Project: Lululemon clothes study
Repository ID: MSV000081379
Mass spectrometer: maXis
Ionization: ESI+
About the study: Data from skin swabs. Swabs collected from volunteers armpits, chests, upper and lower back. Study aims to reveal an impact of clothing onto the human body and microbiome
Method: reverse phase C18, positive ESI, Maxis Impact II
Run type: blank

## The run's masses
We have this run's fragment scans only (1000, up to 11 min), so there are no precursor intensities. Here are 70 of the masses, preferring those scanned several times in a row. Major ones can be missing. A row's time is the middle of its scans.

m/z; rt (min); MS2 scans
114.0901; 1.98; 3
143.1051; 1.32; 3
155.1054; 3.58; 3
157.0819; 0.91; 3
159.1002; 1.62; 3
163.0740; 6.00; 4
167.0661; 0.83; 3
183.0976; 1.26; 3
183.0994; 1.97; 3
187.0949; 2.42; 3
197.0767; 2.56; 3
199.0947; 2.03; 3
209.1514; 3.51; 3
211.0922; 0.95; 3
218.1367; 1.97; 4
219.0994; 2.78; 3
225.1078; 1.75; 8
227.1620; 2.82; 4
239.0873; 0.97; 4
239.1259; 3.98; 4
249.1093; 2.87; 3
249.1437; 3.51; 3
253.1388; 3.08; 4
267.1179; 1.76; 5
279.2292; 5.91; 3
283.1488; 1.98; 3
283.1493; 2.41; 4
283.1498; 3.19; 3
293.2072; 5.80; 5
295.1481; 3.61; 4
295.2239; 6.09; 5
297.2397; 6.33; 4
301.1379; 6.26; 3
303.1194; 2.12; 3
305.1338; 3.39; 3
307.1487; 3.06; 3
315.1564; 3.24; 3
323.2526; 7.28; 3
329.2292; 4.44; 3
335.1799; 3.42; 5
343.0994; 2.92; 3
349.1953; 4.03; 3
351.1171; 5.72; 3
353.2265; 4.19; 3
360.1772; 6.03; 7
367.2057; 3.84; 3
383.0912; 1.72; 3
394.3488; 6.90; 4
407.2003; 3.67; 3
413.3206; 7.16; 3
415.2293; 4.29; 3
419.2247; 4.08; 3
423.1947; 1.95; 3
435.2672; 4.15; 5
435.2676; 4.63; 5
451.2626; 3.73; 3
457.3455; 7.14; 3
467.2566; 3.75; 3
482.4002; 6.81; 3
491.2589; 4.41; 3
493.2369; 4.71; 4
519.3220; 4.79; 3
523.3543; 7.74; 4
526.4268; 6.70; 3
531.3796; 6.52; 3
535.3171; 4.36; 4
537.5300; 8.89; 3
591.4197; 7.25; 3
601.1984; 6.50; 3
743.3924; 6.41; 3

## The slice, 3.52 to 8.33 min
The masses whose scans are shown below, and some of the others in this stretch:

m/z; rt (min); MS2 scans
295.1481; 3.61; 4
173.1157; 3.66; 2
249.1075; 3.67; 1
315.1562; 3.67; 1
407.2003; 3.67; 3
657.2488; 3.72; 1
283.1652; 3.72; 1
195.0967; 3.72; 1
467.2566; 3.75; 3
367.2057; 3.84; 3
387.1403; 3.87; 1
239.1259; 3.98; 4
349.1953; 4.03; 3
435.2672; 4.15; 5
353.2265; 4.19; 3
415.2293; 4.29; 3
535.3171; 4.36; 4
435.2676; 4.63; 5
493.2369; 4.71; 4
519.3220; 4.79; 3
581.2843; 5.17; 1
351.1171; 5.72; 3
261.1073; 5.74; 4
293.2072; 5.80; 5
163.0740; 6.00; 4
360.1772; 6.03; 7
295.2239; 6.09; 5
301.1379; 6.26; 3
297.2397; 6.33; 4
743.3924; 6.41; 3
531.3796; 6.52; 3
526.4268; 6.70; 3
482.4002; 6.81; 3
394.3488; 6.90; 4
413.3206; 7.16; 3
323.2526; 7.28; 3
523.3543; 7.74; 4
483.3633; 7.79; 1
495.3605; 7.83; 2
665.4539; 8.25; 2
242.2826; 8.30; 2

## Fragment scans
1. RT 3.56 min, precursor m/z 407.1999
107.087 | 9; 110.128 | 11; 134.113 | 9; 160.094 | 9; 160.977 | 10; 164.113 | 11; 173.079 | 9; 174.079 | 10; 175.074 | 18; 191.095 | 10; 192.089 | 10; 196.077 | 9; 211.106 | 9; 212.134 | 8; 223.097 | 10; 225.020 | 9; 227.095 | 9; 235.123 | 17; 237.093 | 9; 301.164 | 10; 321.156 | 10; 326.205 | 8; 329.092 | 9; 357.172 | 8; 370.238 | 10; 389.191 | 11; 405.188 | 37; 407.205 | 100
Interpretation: Best ion formula, uncertain: C16H28N6NaO5+. This spectrum alone may not be enough to confirm it.
Peak formulas, by exact mass:
  407.205 = precursor
  389.191 = C16H26N6NaO4+ (H2O lost)
  212.134 = C5H18N5O4+
  196.077 = C13H10NO+
  107.087 = C8H11+

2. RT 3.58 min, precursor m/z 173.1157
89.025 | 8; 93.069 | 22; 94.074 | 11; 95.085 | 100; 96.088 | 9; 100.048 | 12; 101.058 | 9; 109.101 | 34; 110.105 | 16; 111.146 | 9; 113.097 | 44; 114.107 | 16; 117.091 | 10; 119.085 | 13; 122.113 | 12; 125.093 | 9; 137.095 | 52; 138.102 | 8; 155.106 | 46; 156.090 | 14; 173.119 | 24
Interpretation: Composition C9H17O3+; not identified further.
Peak formulas, by exact mass:
  173.119 = precursor
  155.106 = C9H15O2+ (H2O lost)
  137.095 = C9H13O+ (2 H2O lost)
  119.085 = C9H11+ (3 H2O lost)
  117.091 = C6H13O2+ (C3H4O lost)
  113.097 = C7H13O+ (C2H4O2 lost)
  109.101 = C8H13+ (CH2O2 + H2O lost)
  101.058 = C5H9O2+ (C4H8O lost)
  95.085 = C7H11+ (C2H6O3 lost)
  93.069 = C7H9+
  89.025 = C3H5O3+ (C6H12 lost)

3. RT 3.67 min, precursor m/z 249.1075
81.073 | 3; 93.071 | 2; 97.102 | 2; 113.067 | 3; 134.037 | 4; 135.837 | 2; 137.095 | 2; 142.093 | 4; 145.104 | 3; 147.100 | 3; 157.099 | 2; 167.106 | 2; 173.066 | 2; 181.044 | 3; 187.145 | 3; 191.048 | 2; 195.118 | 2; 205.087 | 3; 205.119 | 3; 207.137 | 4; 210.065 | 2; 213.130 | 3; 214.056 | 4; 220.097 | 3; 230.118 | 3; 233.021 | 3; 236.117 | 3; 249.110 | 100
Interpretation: Composition C12H18NaO4+; not identified further. This ion alone may not settle the call.

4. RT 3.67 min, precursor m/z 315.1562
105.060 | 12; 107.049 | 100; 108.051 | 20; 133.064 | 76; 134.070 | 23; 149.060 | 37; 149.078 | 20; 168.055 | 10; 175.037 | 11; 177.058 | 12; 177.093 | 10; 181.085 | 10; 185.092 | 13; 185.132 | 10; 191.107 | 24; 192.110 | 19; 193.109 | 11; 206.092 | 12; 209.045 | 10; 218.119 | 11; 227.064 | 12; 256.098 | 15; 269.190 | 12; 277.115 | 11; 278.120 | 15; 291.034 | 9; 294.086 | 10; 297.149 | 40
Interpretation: Ion C19H23O4+, likely [M+H]+ of C19H22O4; structure open. This scan alone may not settle the call.
Peak formulas, by exact mass:
  297.149 = C19H21O3+ (H2O lost)
  191.107 = C12H15O2+
  185.132 = C14H17+
  181.085 = C10H13O3+
  177.093 = C11H13O2+
  149.060 = C9H9O2+
  133.064 = C9H9O+
  107.049 = C7H7O+
Candidates for C19H22O4 [M+H]+, with the chance of each:
  Platyphyllonol, O=C(CCc1ccc(O)cc1)CC(O)CCc1ccc(O)cc1, p=0.19
  none of these, p=0.81

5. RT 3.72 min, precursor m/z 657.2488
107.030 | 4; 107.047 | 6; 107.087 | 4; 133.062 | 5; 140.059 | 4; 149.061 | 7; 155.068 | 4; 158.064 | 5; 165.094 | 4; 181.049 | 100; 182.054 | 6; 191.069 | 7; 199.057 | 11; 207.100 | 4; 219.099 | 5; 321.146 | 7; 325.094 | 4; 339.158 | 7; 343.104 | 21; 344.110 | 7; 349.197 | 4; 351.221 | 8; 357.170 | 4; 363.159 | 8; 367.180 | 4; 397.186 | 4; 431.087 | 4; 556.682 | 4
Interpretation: Ion C34H41O13+, likely [M+H]+ of C34H40O13; structure open. This scan alone may not settle the call.
Peak formulas, by exact mass:
  431.087 = C17H19O13+
  397.186 = C20H29O8+
  363.159 = C23H23O4+
  351.221 = C20H31O5+
  343.104 = C15H19O9+
  339.158 = C21H23O4+
  321.146 = C21H21O3+
  219.099 = C13H15O3+
  191.069 = C11H11O3+
  181.049 = C9H9O4+
  149.061 = C9H9O2+

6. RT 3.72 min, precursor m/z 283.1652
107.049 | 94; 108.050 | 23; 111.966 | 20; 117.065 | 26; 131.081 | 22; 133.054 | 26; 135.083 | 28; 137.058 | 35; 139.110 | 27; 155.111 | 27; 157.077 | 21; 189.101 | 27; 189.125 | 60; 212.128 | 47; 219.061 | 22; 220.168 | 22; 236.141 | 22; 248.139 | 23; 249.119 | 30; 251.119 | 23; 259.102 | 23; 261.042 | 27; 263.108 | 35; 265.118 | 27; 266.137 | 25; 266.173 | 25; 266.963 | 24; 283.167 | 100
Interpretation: Precursor loses NH3 to 266.137. Formula candidates: C14H23N2O4+, score 0.82. Top candidate: [M+H]+ of C14H22N2O4. Under C14H23N2O4+: fragments: 266.137 C14H20NO4+, 212.128 C11H18NO3+, 189.101 C11H13N2O+, 139.110 C9H15O+, 131.081 C5H11N2O2+, 117.065 C4H9N2O2+, 107.049 C7H7O+.

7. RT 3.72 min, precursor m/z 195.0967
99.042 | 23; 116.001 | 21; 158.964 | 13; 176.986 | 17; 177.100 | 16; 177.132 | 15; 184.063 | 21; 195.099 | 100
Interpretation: Best ion formula, uncertain: C9H16NaO3+. This scan alone may not settle the call.

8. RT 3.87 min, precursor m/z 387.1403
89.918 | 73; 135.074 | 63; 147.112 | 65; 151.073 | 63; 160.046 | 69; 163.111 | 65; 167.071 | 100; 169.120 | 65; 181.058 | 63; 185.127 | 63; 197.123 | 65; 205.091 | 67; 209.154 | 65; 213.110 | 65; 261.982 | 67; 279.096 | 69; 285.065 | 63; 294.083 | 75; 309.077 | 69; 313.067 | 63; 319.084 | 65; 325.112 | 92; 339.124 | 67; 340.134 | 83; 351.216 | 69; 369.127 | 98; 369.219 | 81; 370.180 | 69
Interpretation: Best ion formula, uncertain: C21H23O7+. This scan alone may not settle the call. Much of the strong signal is not assigned to this ion.

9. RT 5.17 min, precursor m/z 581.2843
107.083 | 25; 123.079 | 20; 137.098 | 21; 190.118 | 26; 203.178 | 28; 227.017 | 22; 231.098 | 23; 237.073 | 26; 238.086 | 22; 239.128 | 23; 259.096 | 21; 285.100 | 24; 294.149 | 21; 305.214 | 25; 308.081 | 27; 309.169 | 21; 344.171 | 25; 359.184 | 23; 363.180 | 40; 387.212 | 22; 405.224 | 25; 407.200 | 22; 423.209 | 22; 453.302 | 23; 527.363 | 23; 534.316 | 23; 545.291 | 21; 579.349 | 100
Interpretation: Fragments with one fitting formula: 137.098 C9H13O+.

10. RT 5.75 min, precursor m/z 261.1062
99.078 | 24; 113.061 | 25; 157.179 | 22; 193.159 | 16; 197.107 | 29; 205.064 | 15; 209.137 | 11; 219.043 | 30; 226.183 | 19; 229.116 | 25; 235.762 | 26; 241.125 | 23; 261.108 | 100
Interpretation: Best ion formula, uncertain: C13H18NaO4+. This scan alone may not settle the call. Much of the strong signal is not assigned to this ion.

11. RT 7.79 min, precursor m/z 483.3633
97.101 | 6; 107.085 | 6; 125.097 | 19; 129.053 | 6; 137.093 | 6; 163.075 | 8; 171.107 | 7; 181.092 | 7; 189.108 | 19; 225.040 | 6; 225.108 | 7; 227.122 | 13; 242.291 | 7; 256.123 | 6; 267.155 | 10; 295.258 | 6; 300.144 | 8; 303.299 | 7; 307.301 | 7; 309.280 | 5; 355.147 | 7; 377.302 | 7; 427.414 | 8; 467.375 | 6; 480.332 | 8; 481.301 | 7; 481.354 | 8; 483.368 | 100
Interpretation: Precursor loses C6H12O6 to 303.299. Fragments with one fitting formula: 97.101 C7H13+.

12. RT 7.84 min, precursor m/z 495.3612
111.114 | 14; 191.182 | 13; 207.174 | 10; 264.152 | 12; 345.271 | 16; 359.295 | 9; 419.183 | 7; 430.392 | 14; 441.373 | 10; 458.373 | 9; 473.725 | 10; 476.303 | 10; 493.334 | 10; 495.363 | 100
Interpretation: Composition C27H52NaO6+; not identified further. This ion alone may not settle the call.

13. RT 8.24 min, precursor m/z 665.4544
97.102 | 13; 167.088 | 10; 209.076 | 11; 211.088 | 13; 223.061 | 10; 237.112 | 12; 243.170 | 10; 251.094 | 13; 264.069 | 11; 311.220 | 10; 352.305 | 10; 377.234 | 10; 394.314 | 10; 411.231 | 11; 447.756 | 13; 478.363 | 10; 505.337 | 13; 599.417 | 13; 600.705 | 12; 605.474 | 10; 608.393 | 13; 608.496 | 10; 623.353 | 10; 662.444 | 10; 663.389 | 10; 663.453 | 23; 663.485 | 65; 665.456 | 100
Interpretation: Best ion formula, uncertain: C36H66NaO9+. This ion alone may not settle the call.

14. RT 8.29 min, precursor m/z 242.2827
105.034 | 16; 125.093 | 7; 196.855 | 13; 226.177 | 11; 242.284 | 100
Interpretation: Best ion formula, uncertain: C16H36N+.

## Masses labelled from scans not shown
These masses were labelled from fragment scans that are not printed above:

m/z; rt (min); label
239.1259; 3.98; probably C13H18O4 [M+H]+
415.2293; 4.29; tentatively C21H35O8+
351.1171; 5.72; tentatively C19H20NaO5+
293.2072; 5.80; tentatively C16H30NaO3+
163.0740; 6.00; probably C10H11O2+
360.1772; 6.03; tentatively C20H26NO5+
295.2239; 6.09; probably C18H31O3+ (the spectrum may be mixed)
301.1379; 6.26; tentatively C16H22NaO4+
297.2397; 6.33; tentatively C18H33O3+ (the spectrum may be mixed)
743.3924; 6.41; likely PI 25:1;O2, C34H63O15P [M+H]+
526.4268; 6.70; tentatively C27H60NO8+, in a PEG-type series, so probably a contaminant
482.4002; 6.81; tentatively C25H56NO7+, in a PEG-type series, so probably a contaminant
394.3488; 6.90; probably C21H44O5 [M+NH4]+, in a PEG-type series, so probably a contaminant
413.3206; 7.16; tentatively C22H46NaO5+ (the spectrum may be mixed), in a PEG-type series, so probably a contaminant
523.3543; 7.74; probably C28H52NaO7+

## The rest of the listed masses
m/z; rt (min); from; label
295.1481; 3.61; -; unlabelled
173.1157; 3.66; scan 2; C9H17O3+
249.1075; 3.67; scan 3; probably C12H18NaO4+
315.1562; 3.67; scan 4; probably C19H22O4 [M+H]+
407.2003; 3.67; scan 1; tentatively C16H28N6NaO5+
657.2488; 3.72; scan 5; probably C34H40O13 [M+H]+
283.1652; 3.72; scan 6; unlabelled
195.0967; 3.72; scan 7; tentatively C9H16NaO3+
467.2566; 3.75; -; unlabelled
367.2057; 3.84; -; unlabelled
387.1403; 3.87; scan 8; tentatively C21H23O7+ (the spectrum may be mixed)
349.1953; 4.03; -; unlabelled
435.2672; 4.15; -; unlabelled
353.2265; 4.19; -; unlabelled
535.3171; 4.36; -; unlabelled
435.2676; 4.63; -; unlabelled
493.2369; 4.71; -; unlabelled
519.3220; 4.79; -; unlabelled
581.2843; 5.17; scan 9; unlabelled
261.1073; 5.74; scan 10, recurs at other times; tentatively C13H18NaO4+ (the spectrum may be mixed) (perhaps background, or a peak's tail)
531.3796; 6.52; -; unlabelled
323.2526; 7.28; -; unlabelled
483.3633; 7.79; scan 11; unlabelled
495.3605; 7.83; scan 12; probably C27H52NaO6+
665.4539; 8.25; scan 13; tentatively C36H66NaO9+
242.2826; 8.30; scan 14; tentatively C16H36N+